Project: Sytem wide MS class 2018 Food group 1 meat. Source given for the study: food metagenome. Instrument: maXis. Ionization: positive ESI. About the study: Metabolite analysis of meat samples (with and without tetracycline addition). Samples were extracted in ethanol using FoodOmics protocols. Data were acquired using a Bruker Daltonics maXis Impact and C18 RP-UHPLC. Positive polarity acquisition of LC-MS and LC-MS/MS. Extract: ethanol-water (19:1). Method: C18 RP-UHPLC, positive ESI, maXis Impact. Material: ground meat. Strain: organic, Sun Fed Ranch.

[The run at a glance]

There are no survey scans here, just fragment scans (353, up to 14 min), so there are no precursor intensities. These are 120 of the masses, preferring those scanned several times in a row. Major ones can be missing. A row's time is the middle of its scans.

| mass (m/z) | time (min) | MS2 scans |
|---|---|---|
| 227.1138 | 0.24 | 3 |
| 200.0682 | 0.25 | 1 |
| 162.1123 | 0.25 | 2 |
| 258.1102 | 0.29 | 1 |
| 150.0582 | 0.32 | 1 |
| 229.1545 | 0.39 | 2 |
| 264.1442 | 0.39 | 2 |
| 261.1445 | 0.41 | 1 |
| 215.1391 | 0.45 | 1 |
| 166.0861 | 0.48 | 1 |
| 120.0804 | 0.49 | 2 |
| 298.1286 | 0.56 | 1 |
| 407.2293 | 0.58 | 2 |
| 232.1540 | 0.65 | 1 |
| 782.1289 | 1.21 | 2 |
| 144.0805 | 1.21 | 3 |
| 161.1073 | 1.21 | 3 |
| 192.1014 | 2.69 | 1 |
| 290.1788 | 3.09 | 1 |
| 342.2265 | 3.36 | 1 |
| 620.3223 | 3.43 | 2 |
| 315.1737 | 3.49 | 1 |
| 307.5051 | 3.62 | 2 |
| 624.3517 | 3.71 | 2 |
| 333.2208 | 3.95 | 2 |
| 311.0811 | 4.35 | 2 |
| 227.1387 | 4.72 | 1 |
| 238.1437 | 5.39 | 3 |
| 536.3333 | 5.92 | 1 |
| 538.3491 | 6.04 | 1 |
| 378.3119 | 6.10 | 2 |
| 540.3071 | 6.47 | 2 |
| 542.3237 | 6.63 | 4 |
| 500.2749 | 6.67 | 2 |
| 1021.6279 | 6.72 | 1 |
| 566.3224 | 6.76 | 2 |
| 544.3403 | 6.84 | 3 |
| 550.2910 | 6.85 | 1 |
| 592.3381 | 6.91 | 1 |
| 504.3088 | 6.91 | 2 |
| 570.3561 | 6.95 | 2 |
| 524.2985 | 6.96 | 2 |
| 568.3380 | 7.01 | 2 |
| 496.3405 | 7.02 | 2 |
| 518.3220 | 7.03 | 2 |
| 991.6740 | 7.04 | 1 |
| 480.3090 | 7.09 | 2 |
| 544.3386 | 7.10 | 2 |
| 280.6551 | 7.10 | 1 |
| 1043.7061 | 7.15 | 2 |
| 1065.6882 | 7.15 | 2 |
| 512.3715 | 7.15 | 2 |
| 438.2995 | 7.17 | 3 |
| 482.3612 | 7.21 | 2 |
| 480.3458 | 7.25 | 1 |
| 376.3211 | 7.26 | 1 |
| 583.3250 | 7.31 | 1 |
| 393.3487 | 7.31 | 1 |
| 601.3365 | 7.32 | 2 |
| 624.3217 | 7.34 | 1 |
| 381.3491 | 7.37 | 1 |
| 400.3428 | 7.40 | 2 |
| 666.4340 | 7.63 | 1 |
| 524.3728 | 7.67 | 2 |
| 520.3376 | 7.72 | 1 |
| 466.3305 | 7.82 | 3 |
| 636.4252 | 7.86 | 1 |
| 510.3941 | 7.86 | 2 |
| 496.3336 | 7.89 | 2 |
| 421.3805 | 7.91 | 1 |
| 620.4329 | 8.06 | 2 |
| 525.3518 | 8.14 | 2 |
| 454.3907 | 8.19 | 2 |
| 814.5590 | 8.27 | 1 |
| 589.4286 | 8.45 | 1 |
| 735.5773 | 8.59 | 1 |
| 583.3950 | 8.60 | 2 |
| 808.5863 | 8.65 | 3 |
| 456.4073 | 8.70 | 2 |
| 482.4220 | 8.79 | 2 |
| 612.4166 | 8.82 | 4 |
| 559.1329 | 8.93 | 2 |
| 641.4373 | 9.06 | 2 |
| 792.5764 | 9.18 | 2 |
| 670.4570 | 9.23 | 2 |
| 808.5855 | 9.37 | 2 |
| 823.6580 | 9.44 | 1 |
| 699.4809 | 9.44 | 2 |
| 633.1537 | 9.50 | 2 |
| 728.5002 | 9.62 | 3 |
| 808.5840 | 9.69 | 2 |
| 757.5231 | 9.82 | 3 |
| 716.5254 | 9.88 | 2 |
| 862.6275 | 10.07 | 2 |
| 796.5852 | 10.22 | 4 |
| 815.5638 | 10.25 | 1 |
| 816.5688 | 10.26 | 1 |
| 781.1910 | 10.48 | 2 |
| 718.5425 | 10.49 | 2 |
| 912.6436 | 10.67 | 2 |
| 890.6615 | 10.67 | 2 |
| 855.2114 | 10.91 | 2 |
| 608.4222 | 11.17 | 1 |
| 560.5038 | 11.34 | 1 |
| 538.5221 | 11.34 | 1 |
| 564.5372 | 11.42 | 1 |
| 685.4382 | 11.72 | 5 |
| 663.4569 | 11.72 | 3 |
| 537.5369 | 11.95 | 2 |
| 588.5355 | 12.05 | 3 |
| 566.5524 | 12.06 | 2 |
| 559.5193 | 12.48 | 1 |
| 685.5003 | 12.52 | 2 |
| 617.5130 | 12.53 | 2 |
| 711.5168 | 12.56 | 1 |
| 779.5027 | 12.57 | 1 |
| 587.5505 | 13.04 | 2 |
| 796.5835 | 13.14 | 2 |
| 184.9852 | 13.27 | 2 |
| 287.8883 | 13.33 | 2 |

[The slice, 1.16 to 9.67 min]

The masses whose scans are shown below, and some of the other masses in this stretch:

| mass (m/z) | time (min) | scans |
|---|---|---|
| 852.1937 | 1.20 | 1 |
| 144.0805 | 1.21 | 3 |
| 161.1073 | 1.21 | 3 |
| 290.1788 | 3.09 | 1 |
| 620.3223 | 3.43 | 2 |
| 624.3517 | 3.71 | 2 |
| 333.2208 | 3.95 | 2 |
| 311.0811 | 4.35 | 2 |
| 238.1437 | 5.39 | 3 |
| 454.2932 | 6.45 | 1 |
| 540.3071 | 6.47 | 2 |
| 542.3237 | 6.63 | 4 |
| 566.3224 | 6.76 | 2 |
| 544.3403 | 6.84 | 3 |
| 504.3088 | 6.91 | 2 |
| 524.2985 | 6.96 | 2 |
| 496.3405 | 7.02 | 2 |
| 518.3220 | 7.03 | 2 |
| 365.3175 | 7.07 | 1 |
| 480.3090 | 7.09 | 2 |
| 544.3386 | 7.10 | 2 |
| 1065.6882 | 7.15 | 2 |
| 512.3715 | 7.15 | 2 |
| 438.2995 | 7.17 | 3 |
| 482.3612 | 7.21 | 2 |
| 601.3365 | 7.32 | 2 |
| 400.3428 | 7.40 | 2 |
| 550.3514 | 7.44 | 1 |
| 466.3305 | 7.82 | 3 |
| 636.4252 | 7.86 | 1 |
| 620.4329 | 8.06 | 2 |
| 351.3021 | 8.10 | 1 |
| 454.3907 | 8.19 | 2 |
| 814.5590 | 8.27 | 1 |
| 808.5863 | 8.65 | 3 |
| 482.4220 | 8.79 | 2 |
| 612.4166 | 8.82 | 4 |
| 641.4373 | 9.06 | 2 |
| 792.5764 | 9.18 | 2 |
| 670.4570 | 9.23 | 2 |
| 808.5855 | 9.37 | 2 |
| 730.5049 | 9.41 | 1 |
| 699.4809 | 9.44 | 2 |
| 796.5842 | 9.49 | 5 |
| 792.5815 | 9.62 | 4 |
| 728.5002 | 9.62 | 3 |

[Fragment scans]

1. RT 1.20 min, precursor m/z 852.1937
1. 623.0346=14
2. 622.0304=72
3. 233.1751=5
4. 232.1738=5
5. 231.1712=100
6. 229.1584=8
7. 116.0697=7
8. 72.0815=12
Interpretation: Fragments with one fitting formula: 116.0697 C5H10NO2+, 72.0815 C4H10N+. No formula scored well. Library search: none.

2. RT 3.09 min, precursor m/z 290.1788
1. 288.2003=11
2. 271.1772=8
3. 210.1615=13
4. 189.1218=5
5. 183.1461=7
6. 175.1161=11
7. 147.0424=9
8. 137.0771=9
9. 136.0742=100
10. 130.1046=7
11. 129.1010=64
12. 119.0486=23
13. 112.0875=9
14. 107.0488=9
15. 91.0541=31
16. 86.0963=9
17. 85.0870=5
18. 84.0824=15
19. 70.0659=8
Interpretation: Fragments with one fitting formula: 86.0963 C5H12N+, 70.0659 C4H8N+. No formula scored well. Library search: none.

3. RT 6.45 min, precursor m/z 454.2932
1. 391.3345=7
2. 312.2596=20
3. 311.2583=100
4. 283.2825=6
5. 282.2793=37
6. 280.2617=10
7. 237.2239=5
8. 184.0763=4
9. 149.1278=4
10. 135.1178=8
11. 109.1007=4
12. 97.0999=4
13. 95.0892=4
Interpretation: Likely formula C21H44NO7P ([M+H]+, ion C21H45NO7P+). (p = 0.76).
Assigned peaks:
- 97.0999 C7H13+
- 109.1007 C8H13+
- 135.1178 C10H15+
- 280.2617 C18H34NO+
- 282.2793 C18H36NO+ loss of C3H9O6P
- 311.2583 C19H35O3+

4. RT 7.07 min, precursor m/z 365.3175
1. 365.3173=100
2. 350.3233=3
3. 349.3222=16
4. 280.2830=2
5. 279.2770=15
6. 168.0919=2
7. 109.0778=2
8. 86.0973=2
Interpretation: Composition C22H41N2O2+; not identified further. This scan alone may not settle the call.

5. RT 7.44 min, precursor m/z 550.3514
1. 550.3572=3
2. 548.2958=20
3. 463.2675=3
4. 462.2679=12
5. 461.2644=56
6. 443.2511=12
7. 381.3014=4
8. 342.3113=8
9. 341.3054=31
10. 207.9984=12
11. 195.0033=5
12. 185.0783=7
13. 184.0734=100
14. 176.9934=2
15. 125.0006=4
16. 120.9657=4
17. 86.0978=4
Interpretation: Probably PC 19:1, C27H52NO8P, as [M+H]+. (p = 0.73).
Assigned peaks:
- 125.0006 C2H6O4P+
- 341.3054 C21H41O3+
- 381.3014 C23H41O4+ loss of C4H12NO4P
- 461.2644 C23H42O7P+ loss of C4H11NO

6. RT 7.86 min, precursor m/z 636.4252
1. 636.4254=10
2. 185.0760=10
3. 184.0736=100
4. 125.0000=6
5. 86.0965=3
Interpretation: Likely formula C32H62NO9P ([M+H]+, ion C32H63NO9P+). (p = 0.85).
Assigned peaks:
- 125.0000 C2H6O4P+
- 636.4254 C32H63NO9P+ (precursor)

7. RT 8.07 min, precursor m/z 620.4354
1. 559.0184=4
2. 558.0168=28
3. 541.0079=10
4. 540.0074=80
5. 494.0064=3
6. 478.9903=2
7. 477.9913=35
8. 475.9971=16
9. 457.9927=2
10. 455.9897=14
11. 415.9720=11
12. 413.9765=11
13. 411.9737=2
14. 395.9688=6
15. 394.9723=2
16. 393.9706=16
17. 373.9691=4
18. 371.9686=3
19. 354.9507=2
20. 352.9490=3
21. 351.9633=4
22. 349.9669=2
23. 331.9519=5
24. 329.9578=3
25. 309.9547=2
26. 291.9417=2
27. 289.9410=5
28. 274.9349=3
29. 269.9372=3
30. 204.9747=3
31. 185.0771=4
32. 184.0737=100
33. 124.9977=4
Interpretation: Likely formula C32H62NO8P ([M+H]+, ion C32H63NO8P+).

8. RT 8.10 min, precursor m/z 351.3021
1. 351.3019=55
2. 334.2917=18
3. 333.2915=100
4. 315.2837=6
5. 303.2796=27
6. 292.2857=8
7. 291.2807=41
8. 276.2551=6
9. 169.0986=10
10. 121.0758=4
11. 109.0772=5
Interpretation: Best ion formula, uncertain: C21H39N2O2+. (p = 0.89).
Assigned peaks:
- 121.0758 C7H9N2+
- 291.2807 C19H35N2+ loss of C2H4O2
- 303.2796 C20H35N2+ loss of CH4O2
- 333.2915 C21H37N2O+ loss of H2O
- 351.3019 C21H39N2O2+ (precursor)

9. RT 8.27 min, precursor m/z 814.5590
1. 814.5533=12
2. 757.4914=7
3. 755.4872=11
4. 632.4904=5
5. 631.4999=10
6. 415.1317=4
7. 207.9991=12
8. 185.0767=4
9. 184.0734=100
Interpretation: Best ion formula, uncertain: C42H82NNaO10P+. This ion alone may not settle the call. (p = 0.85).
Assigned peaks:
- 755.4872 C39H73NaO10P+ loss of C3H9N
- 814.5533 C42H82NNaO10P+ (precursor)

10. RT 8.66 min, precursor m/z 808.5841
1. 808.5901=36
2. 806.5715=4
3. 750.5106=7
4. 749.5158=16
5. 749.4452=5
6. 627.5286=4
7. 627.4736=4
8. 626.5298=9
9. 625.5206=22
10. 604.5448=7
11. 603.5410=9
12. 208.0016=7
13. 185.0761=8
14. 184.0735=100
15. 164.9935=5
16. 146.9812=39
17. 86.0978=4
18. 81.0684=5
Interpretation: Best ion formula, uncertain: C44H84NNaO8P+. This scan alone may not settle the call. (p = 0.88).
Assigned peaks:
- 146.9812 C2H5NaO4P+
- 808.5901 C44H84NNaO8P+ (precursor)

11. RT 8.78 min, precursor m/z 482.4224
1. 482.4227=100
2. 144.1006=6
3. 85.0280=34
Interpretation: Best ion formula, uncertain: C29H56NO4+. (p = 0.73).
Assigned peaks:
- 85.0280 C4H5O2+
- 144.1006 C7H14NO2+
- 482.4227 C29H56NO4+ (precursor)

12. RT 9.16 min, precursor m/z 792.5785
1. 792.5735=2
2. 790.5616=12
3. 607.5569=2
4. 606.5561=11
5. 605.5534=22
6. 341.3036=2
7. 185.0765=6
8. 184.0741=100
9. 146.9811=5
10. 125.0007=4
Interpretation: Best ion formula, uncertain: C44H82NNaO7P+. What was isolated is the M+2 isotope of that ion. (p = 0.57)

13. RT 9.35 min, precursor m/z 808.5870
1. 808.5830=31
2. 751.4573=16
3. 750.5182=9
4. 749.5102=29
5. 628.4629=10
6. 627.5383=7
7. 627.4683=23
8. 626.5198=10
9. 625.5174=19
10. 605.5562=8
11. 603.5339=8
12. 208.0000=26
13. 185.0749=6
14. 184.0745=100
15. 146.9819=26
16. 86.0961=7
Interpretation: Mass differences fit C3H9N to 749.5102. Fragments with one fitting formula: 86.0961 C5H12N+. No formula scored well. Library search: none. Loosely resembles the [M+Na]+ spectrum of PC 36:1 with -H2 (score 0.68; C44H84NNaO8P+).

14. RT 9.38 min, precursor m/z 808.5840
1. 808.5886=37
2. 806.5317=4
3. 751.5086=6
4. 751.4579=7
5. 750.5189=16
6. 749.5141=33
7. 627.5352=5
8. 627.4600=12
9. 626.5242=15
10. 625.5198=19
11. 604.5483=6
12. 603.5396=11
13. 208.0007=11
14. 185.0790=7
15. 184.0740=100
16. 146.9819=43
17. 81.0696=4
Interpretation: Best ion formula, uncertain: C44H84NNaO8P+. This scan alone may not settle the call. (p = 0.87).
Assigned peaks:
- 81.0696 C6H9+
- 146.9819 C2H5NaO4P+
- 808.5886 C44H84NNaO8P+ (precursor)

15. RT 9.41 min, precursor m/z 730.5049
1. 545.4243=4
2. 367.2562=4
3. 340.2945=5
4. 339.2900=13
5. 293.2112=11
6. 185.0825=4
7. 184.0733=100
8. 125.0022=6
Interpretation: Best ion formula, uncertain: C39H73NO9P+. (p = 0.81).
Assigned peaks:
- 293.2112 C18H29O3+
- 339.2900 C21H39O3+

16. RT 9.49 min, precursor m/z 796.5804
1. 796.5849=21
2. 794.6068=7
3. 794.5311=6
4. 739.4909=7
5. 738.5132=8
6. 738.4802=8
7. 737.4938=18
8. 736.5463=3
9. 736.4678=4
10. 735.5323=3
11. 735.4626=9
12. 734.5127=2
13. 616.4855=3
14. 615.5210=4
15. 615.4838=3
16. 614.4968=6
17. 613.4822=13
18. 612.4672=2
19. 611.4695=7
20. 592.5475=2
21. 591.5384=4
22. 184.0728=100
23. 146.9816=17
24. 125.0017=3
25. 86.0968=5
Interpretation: Best ion formula, uncertain: C45H83NO8P+.
Assigned peaks:
- 86.0968 C5H12N+
- 796.5849 C45H83NO8P+ (precursor)

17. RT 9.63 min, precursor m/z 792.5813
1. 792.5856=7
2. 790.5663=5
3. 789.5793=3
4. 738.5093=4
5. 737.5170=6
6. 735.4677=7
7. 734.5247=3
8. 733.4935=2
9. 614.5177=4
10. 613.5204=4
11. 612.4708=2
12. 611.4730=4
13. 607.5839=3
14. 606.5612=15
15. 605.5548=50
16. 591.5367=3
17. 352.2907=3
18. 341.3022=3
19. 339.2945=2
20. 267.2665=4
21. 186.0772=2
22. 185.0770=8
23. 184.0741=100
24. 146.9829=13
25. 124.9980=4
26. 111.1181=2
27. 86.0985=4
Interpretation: Best ion formula, uncertain: C44H82NNaO7P+. What was isolated is the M+2 isotope of that ion. (p = 0.57)

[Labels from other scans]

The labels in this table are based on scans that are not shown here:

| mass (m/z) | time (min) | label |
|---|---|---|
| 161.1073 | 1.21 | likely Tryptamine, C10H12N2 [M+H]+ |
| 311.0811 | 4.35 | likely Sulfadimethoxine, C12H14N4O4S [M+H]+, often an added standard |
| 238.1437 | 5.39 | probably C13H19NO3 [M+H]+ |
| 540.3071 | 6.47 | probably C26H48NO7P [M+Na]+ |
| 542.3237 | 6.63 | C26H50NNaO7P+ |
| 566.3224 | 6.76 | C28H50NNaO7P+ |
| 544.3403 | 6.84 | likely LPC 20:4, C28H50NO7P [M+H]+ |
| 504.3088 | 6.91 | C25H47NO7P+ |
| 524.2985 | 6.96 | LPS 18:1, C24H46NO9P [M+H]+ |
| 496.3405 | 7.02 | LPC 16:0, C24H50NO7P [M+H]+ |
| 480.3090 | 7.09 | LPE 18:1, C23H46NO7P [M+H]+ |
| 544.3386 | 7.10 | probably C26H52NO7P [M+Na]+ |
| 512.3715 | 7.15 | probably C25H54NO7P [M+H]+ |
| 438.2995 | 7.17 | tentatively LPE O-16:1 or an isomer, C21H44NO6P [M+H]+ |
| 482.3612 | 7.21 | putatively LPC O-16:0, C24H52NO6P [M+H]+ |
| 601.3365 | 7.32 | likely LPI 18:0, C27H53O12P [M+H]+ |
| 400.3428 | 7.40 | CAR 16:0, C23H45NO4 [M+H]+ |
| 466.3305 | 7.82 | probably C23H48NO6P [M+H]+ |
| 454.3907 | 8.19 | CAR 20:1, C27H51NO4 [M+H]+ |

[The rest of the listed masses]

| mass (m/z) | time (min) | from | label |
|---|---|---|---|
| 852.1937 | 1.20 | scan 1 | unknown |
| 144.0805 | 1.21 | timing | probably [M+H-NH3]+ of the molecule that gives 161.1073 (likely Tryptamine) |
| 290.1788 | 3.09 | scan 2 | unknown |
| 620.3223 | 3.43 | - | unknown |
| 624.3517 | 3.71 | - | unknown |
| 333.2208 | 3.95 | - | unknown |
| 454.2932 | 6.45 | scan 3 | probably C21H44NO7P [M+H]+ |
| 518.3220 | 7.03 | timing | probably [M+Na]+ of the molecule that gives 496.3405 (LPC 16:0) |
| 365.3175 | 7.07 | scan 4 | probably C22H41N2O2+ |
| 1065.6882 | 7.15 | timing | probably [2M+Na]+ of the molecule that gives 544.3386 (C26H52NO7P) |
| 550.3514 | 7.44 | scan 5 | likely PC 19:1, C27H52NO8P [M+H]+ |
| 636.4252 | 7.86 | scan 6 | probably C32H62NO9P [M+H]+ |
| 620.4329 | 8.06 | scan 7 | probably C32H62NO8P [M+H]+ |
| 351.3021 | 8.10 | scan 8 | tentatively C21H39N2O2+ |
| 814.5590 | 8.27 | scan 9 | tentatively C42H82NNaO10P+ |
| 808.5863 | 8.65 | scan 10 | tentatively C44H84NNaO8P+ |
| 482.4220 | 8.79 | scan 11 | tentatively C29H56NO4+ |
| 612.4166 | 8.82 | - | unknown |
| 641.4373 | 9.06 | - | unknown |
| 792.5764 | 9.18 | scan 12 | perhaps an isotope peak of C44H82NNaO7P+ |
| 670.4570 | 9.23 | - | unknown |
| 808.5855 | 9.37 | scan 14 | tentatively C44H84NNaO8P+ |
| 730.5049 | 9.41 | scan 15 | tentatively C39H73NO9P+ |
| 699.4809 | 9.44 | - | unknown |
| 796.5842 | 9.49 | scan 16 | tentatively C45H83NO8P+ |
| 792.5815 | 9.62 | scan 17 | perhaps an isotope peak of C44H82NNaO7P+ |
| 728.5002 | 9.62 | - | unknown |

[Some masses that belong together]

- At 1.21 min, 2 masses probably come from one molecule, likely Tryptamine (C10H12N2): 161.1073 [M+H]+ and 144.0805 [M+H-NH3]+.
- At 7.02 min, 2 masses probably come from one molecule, LPC 16:0 (C24H50NO7P): 496.3405 [M+H]+ and 518.3220 [M+Na]+.
- At 7.10 min, 2 masses probably come from one molecule, C26H52NO7P: 544.3386 [M+Na]+ and 1065.6882 [2M+Na]+.